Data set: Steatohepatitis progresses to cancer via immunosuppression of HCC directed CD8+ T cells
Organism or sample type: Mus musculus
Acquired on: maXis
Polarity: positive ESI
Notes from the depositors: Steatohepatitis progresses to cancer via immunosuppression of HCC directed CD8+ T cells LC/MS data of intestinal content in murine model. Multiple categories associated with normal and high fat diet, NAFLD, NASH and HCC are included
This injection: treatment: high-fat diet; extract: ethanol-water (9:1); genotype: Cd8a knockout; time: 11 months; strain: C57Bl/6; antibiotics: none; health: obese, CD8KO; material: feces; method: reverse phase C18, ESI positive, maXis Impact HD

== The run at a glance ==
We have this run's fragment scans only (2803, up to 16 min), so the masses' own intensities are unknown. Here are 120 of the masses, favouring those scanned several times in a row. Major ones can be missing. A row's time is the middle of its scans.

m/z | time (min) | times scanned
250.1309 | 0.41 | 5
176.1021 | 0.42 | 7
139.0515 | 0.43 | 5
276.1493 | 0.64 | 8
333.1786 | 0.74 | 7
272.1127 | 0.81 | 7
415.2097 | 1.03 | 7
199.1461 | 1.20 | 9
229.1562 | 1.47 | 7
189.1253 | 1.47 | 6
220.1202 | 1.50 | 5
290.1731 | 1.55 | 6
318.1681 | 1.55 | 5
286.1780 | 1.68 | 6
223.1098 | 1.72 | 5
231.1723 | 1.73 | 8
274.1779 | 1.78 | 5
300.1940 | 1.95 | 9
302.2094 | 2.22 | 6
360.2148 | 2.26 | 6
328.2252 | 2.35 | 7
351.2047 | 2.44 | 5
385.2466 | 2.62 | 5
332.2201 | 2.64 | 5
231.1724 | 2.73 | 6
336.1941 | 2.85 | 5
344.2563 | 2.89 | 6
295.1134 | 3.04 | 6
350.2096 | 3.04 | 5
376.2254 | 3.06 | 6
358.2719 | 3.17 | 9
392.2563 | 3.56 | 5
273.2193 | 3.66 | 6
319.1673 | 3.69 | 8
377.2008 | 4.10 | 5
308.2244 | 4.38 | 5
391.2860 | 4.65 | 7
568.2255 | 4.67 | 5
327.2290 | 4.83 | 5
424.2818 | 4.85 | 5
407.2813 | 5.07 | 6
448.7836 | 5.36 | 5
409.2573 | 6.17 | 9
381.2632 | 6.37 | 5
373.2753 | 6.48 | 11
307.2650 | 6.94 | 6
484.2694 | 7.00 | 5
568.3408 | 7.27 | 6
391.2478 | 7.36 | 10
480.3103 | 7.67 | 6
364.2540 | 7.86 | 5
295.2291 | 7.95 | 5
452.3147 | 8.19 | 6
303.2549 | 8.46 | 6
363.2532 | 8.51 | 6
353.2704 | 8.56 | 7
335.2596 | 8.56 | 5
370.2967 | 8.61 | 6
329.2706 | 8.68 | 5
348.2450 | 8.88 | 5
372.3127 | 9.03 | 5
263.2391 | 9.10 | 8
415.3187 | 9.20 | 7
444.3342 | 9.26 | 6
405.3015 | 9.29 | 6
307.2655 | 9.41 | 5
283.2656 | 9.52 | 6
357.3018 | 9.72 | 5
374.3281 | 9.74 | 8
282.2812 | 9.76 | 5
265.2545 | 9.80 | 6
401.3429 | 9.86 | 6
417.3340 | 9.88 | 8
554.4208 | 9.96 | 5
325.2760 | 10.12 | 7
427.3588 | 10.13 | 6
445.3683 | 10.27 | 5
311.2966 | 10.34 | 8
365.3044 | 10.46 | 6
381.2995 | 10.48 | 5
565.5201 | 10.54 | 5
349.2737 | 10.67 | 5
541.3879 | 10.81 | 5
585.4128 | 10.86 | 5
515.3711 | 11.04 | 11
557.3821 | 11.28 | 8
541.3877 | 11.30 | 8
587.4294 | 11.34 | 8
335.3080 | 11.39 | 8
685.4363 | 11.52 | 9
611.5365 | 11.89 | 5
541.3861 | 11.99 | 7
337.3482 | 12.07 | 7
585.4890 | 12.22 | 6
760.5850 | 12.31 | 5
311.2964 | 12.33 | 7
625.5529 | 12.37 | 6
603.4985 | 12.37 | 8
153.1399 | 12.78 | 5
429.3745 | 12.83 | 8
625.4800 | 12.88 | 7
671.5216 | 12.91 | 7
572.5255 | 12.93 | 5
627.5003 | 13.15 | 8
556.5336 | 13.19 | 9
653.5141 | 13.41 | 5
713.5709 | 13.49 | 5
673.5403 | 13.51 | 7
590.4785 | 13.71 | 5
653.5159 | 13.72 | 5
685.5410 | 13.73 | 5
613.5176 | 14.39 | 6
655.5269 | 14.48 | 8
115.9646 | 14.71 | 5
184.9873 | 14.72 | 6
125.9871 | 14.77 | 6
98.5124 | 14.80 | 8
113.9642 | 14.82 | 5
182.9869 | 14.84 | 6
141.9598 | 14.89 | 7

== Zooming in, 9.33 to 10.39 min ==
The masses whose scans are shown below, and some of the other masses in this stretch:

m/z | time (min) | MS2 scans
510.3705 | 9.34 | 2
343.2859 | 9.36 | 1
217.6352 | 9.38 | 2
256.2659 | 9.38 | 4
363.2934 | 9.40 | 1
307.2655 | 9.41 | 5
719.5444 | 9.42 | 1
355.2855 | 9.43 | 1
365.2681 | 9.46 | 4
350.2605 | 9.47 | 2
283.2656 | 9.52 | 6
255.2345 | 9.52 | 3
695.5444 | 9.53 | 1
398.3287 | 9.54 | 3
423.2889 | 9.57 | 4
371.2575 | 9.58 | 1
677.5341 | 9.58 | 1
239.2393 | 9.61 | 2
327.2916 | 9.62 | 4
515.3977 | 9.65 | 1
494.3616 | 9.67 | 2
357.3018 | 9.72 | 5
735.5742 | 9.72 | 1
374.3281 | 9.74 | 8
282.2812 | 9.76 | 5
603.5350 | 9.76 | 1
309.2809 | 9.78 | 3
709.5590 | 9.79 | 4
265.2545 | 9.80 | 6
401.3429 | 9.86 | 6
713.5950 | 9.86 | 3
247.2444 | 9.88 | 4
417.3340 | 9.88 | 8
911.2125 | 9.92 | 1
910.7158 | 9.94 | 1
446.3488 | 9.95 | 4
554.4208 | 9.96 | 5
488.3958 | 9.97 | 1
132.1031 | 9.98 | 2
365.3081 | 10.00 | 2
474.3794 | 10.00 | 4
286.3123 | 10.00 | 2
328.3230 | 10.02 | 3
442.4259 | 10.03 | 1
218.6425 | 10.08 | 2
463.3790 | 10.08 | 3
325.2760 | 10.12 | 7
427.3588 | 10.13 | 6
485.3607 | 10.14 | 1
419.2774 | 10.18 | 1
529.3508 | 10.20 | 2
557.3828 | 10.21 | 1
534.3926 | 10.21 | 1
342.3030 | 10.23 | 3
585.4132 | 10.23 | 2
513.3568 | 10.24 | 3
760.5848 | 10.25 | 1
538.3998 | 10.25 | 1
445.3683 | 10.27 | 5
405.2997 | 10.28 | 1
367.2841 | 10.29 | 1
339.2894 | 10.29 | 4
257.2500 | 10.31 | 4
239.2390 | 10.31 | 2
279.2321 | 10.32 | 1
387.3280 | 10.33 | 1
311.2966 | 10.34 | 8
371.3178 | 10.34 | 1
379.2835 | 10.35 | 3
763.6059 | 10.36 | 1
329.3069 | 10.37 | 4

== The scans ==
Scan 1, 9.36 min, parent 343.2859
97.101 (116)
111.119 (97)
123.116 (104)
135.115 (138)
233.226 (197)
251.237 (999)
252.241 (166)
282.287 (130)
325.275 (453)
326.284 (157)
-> Tentatively the lipid MG 17:1 (C20H38O4, [M+H]+). (p = 0.58).
Peaks: 97.101: C7H13+ | 233.226: C17H29+ | 251.237: C17H31O+ (loss of C3H8O3) | 325.275: C20H37O3+ (loss of H2O)

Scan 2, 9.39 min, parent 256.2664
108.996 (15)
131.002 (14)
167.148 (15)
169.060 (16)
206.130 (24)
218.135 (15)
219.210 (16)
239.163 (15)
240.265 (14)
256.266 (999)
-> Tentative composition C16H34NO+. A better scan would help confirm this.

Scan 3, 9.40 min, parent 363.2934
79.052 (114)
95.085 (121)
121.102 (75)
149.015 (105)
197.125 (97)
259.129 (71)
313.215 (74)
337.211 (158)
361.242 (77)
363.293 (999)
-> Tentative composition C23H39O3+. A better scan would help confirm this.

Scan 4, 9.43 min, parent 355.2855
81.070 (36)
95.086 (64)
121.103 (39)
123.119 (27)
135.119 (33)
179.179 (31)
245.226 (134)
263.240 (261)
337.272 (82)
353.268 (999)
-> Ion formula C21H39O4+; adduct and structure open.

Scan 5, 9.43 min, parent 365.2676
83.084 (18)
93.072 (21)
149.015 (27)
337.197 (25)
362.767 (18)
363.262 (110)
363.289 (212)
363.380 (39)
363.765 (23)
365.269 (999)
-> Ion formula C20H38NaO4+; adduct and structure open. This ion alone may not settle the call.

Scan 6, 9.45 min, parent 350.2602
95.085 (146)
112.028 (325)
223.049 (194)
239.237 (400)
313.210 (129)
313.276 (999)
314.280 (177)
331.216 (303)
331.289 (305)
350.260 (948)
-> Unassigned.

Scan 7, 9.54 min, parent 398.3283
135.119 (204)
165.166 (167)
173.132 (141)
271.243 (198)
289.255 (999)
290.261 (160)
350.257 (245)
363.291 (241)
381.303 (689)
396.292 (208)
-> Likely the lipid MG 20:3 (C23H40O4, [M+NH4]+). (p = 0.82).
Peaks: 135.119: C10H15+ | 165.166: C12H21+ | 271.243: C20H31+ | 289.255: C20H33O+ | 363.291: C23H39O3+ (loss of H2O + NH3) | 381.303: C23H41O4+ (loss of NH3)

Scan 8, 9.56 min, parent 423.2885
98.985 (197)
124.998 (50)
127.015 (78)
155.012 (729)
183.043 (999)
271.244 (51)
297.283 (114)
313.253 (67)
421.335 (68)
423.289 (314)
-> Likely formula C21H43O6P ([M+H]+, ion C21H44O6P+). A better scan would help confirm this. (p = 0.74).
Peaks: 98.985: H4O4P+ | 127.015: C2H8O4P+ | 183.043: C5H12O5P+ | 271.244: C20H31+ | 423.289: C21H44O6P+ (precursor)
Ranked candidates for C21H43O6P [M+H]+: CCCCCCCCCCCCCCCC1OCC(COP(=O)(OC)OC)O1 20% | 2,3-dihydroxypropyl [(Z)-octadec-9-enyl] hydrogen phosphate, CCCCCCCCC=CCCCCCCCCOP(=O)(O)OCC(O)CO 4% | not listed 76%

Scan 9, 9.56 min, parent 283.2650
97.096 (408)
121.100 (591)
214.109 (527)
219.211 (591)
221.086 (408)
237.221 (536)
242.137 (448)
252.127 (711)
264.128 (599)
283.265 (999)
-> Tentative composition C18H35O2+. Some main peaks are unassigned, so the spectrum may be mixed.

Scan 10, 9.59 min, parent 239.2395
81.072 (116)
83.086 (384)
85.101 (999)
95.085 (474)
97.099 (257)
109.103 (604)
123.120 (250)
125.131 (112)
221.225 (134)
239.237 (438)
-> Likely formula C16H30O ([M+H]+, ion C16H31O+). A better scan would help confirm this. (p = 0.72).
Peaks: 81.072: C6H9+ | 83.086: C6H11+ | 85.101: C6H13+ | 95.085: C7H11+ | 109.103: C8H13+ | 239.237: C16H31O+ (precursor)

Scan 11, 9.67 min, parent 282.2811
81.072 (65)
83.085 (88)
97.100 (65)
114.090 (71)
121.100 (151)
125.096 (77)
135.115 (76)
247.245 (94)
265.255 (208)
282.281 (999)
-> Tentatively the lipid FA 18:1 amide (C18H35NO, [M+H]+).

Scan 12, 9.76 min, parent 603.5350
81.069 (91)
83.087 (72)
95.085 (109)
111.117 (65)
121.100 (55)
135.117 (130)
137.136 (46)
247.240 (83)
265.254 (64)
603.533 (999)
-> Tentative composition C39H71O4+.

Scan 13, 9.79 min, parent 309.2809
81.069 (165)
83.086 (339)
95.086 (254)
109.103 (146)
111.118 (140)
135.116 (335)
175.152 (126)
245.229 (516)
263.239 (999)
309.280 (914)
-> Tentatively the lipid FA 18:2 ethyl ester (C20H36O2, [M+H]+). (p = 0.51).
Peaks: 81.069: C6H9+ | 83.086: C6H11+ | 95.086: C7H11+ | 111.118: C8H15+ | 135.116: C10H15+ | 245.229: C18H29+ | 263.239: C18H31O+ (loss of C2H6O) | 309.280: C20H37O2+ (precursor)

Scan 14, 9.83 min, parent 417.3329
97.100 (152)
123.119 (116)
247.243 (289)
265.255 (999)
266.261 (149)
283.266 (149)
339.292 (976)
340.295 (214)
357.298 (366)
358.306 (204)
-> Low-mass fragments fit 123.119 C9H15+.

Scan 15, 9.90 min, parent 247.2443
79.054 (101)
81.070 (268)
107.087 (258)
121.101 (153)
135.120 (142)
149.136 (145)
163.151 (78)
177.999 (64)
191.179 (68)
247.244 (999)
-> Tentative composition C18H31+. (p = 0.80).
Peaks: 79.054: C6H7+ | 81.070: C6H9+ | 107.087: C8H11+ | 121.101: C9H13+ | 191.179: C14H23+ (loss of C4H8) | 247.244: C18H31+ (precursor)

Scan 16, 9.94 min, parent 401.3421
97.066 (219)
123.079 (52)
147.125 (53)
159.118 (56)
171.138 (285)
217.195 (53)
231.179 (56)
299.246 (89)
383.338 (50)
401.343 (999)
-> Tentative composition C27H45O2+. (p = 0.68). Likely class: Steroids and steroid derivatives.
Peaks: 97.066: C6H9O+ | 159.118: C12H15+ | 171.138: C10H19O2+ | 217.195: C16H25+ | 401.343: C27H45O2+ (precursor)

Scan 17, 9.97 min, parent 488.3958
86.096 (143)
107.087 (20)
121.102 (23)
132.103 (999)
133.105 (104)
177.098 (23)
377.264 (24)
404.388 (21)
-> Tentative composition C27H54NO6+. (p = 0.81).
Peaks: 86.096: C5H12N+ | 132.103: C6H14NO2+

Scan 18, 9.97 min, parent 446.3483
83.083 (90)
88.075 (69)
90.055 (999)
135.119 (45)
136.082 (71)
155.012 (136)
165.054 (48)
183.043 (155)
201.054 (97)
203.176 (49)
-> Tentative composition C24H48NO6+. A better scan would help confirm this. (p = 0.68).
Peaks: 88.075: C4H10NO+ | 90.055: C3H8NO2+ | 135.119: C10H15+
Ranked candidates for C24H44O6 [M+NH4]+: Stearolac, CCCCCCCCCCCCCCCCCC(=O)OC(C)C(=O)OC(C)C(=O)O 16% | Sorbitan monooleate, CCCCCCCCC=CCCCCCCCC(=O)OCC(O)C1OCC(O)C1O 6% | not listed 78%

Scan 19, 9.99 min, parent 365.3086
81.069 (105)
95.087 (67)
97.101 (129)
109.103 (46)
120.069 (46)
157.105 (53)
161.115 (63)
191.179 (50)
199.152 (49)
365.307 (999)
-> Tentative composition C23H41O3+.

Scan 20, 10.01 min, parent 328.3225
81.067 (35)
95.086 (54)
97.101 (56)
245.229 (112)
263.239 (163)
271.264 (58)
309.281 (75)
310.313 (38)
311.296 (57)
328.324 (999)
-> Tentative composition C20H42NO2+.

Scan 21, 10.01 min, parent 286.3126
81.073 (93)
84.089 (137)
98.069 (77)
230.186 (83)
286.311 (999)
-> Tentative composition C18H40NO+. A better scan would help confirm this.

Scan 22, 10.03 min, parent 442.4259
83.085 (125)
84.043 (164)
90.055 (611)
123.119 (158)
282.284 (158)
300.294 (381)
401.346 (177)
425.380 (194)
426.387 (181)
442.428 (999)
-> Tentative composition C27H56NO3+. A better scan would help confirm this.

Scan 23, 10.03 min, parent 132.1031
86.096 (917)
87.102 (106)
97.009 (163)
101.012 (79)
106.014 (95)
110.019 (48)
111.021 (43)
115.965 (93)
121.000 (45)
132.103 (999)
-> [M+H]+ of C6H13NO2; a weak lead is Leucine, CC(C)CC(N)C(=O)O or something close to it. (p = 0.52). Likely class: Carboxylic acids and derivatives.
Peaks: 86.096: C5H12N+ (loss of CH2O2) | 132.103: C6H14NO2+ (precursor)

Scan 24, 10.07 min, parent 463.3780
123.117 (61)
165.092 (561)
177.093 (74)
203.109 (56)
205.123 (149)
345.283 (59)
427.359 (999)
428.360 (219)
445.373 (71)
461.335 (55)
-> [M+H]+ of C29H50O4; a weak lead is Cc1c(C)c2c(c(C)c1O)CCC(C)(CCCC(C)CCCC(C)(O)CCCC(C)(C)O)O2 or something close to it. (p = 0.51).
Peaks: 123.117: C9H15+ | 165.092: C10H13O2+ | 177.093: C11H13O2+ | 203.109: C13H15O2+ | 205.123: C13H17O2+ | 345.283: C23H37O2+ | 427.359: C29H47O2+ (loss of 2 H2O) | 445.373: C29H49O3+ (loss of H2O)
Ranked candidates for C29H50O4 [M+H]+: Cc1c(C)c2c(c(C)c1O)CCC(C)(CCCC(C)CCCC(C)(O)CCCC(C)(C)O)O2 37% | CC1=C(C)C(=O)C(CCC(C)(O)CCCC(C)CCCC(C)CCCC(C)(C)O)=C(C)C1=O 10% | Cc1c(C)c2c(c(C)c1O)CCC(C)(CCCC(C)CC(O)CC(C)CCCC(C)(C)O)O2 9% | Cc1c(C)c2c(c(C)c1O)CC(O)C(C)(CCCC(C)CCCC(C)CCCC(C)CO)O2 (in silico) 4% | not listed 40%

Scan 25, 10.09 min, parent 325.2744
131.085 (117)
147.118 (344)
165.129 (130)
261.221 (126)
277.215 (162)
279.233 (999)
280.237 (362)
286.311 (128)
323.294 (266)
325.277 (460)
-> Tentative composition C20H37O3+. (p = 0.87).
Peaks: 131.085: C10H11+ | 147.118: C11H15+ | 165.129: C11H17O+ | 261.221: C18H29O+ | 277.215: C18H29O2+ | 279.233: C18H31O2+ (loss of C2H6O) | 325.277: C20H37O3+ (precursor)

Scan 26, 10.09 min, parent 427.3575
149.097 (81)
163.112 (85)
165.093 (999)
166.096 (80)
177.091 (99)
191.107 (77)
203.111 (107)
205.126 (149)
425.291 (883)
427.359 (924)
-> Ion formula C29H47O2+; adduct and structure open. A better scan would help confirm this.

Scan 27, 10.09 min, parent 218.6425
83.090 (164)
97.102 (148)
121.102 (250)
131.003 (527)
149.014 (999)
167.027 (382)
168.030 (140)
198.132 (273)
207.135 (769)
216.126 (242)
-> No confident match or formula.

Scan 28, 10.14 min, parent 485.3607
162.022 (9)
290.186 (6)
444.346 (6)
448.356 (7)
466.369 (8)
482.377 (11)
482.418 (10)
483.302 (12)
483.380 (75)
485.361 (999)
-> Elutes with scan 24, and the two masses fit one molecule, C29H50O4, as [M+H]+ there and [M+Na]+ here. Without that clue: Tentative composition C31H49O4+. A better scan would help confirm this.

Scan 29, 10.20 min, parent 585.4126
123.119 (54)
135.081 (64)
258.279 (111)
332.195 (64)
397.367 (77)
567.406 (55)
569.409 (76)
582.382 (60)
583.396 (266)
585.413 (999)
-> Precursor loses H2O to 567.406. Low-mass fragments fit 123.119 C9H15+.

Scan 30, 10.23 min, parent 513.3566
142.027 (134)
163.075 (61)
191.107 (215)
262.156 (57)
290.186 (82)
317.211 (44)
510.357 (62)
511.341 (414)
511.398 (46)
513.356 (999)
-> Tentative composition C30H50NaO5+. A better scan would help confirm this. (p = 0.69).
Peaks: 191.107: C12H15O2+ | 513.356: C30H50NaO5+ (precursor)
Ranked candidates for C30H50O5 [M+Na]+: Cycloastragenol, CC(C)(O)C1CCC(C)(C2C(O)CC3(C)C4CC(O)C5C(C)(C)C(O)CCC56CC46CCC23C)O1 11% | not listed 89%

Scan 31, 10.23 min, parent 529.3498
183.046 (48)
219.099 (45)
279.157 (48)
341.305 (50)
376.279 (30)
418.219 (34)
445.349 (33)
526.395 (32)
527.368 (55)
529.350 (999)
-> Tentative composition C30H50NaO6+. A better scan would help confirm this. (p = 0.54).
Peaks: 183.046: C12H7O2+ | 219.099: C11H16NaO3+ | 279.157: C14H24NaO4+ | 341.305: C21H41O3+ | 529.350: C30H50NaO6+ (precursor)

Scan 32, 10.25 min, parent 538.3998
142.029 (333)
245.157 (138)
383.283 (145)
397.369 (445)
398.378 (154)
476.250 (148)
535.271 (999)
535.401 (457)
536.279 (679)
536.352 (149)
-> Tentative composition C31H57NO4P+. A better scan would help confirm this. Some main peaks are unassigned, so the spectrum may be mixed.

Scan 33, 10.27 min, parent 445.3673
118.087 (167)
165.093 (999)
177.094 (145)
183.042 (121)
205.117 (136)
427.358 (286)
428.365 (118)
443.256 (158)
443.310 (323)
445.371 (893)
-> Tentative composition C29H49O3+. A better scan would help confirm this. (p = 0.89).
Peaks: 165.093: C10H13O2+ | 427.358: C29H47O2+ (loss of H2O) | 445.371: C29H49O3+ (precursor)

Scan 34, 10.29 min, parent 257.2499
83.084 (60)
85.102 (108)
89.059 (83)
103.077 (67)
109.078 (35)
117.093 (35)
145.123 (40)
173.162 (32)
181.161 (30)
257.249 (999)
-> Low-mass fragments fit 103.077 C5H11O2+, 85.102 C6H13+.

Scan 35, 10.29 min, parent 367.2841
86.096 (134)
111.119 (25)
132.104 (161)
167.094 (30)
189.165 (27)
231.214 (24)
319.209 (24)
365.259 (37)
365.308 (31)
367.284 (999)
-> Low-mass fragments fit 132.104 C6H14NO2+, 111.119 C8H15+, 86.096 C5H12N+. Commonly read as 86.096 (leucine or isoleucine immonium), though other structures fit.

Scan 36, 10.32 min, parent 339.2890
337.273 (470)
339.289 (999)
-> Tentative composition C21H39O3+. A better scan would help confirm this.

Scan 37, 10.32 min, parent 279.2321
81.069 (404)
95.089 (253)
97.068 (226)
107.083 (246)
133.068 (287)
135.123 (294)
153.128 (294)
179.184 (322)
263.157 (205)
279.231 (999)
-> Tentative composition C16H32NaO2+. This ion alone may not settle the call.

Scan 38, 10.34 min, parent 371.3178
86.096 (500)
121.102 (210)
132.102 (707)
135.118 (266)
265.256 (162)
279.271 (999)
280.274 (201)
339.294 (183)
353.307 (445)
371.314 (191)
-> Precursor loses H2O to 353.307, CH4O to 339.294. Low-mass fragments fit 135.118 C10H15+, 121.102 C9H13+, 86.096 C5H12N+. Commonly read as 86.096 (leucine or isoleucine immonium), though other structures fit.

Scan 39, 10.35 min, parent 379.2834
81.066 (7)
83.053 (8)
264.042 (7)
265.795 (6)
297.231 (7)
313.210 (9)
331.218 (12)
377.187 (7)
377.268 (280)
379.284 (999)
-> Tentative composition C21H40NaO4+. A better scan would help confirm this.

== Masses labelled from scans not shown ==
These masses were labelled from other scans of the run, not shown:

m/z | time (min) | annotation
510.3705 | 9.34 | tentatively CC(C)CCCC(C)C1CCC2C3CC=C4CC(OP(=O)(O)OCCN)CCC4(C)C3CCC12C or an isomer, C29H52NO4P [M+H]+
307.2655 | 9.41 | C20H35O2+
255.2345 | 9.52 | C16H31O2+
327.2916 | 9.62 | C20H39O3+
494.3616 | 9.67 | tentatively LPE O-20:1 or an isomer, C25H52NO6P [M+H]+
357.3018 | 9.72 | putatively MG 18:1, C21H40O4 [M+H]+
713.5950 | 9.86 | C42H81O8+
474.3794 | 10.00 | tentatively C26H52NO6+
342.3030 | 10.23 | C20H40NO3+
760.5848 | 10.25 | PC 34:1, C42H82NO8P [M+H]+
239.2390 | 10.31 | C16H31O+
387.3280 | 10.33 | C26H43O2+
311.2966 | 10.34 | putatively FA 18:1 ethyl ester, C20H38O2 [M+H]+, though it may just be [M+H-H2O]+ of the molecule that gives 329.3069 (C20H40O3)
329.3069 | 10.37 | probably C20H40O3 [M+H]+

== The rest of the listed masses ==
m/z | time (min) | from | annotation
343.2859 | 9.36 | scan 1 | tentatively MG 17:1, C20H38O4 [M+H]+
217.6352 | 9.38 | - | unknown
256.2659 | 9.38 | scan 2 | tentatively C16H34NO+
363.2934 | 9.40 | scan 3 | tentatively C23H39O3+
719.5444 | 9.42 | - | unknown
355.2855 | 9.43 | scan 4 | probably C21H39O4+
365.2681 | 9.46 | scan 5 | probably C20H38NaO4+
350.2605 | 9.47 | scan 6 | unknown
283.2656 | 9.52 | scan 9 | tentatively C18H35O2+ (the spectrum may be mixed)
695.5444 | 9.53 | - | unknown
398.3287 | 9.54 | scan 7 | likely MG 20:3, C23H40O4 [M+NH4]+
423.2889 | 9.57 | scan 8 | probably C21H43O6P [M+H]+
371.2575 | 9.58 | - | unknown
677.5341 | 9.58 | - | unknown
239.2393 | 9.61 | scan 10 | probably C16H30O [M+H]+
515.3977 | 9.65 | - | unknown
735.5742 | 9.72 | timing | probably [2M+Na]+ of the molecule that gives 357.3018 (putatively MG 18:1)
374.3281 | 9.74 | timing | probably [M+NH4]+ of the molecule that gives 357.3018 (putatively MG 18:1)
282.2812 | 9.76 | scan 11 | tentatively FA 18:1 amide, C18H35NO [M+H]+, usually a lab contaminant
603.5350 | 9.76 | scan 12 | tentatively C39H71O4+
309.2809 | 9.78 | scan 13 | tentatively FA 18:2 ethyl ester, C20H36O2 [M+H]+
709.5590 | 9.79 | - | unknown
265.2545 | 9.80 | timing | probably [M+H-NH3]+ of the molecule that gives 282.2812 (tentatively FA 18:1 amide), usually a lab contaminant
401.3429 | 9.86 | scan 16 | tentatively C27H45O2+
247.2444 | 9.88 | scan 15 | tentatively C18H31+
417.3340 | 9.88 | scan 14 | unknown
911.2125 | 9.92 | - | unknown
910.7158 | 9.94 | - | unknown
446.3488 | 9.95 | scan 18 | tentatively C24H48NO6+
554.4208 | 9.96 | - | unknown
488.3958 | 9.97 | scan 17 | tentatively C27H54NO6+
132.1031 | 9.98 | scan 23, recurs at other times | tentatively Leucine or an isomer, C6H13NO2 [M+H]+ (perhaps background, or a peak's tail)
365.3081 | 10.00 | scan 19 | tentatively C23H41O3+
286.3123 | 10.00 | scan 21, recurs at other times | tentatively C18H40NO+ (perhaps background, or a peak's tail)
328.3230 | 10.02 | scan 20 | tentatively C20H42NO2+
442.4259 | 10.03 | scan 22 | tentatively C27H56NO3+
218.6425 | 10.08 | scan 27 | unknown
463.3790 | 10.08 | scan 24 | tentatively Cc1c(C)c2c(c(C)c1O)CCC(C)(CCCC(C)CCCC(C)(O)CCCC(C)(C)O)O2 or an isomer, C29H50O4 [M+H]+
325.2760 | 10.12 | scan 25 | tentatively C20H37O3+
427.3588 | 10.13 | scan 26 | probably C29H47O2+
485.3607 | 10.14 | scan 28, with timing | tentatively C31H49O4+, though it may just be [M+Na]+ of the molecule that gives 463.3790 (C29H50O4)
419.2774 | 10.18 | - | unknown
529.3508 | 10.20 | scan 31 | tentatively C30H50NaO6+
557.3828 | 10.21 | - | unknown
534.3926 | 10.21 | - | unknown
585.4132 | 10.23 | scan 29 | unknown
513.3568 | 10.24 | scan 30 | tentatively C30H50NaO5+
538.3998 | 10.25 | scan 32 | tentatively C31H57NO4P+ (the spectrum may be mixed)
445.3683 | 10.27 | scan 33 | tentatively C29H49O3+
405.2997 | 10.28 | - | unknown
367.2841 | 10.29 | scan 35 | unknown
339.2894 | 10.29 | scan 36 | tentatively C21H39O3+
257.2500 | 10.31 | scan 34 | unknown
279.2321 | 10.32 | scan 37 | tentatively C16H32NaO2+
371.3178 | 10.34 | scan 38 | unknown
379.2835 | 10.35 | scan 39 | tentatively C21H40NaO4+
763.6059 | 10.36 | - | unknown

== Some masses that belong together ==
- At 9.72 min, 3 masses probably come from one molecule, putatively MG 18:1 (C21H40O4): 357.3018 [M+H]+, 374.3281 [M+NH4]+ and 735.5742 [2M+Na]+.
- At 9.76 min, 2 masses probably come from one molecule, tentatively FA 18:1 amide (C18H35NO), usually a lab contaminant: 282.2812 [M+H]+ and 265.2545 [M+H-NH3]+.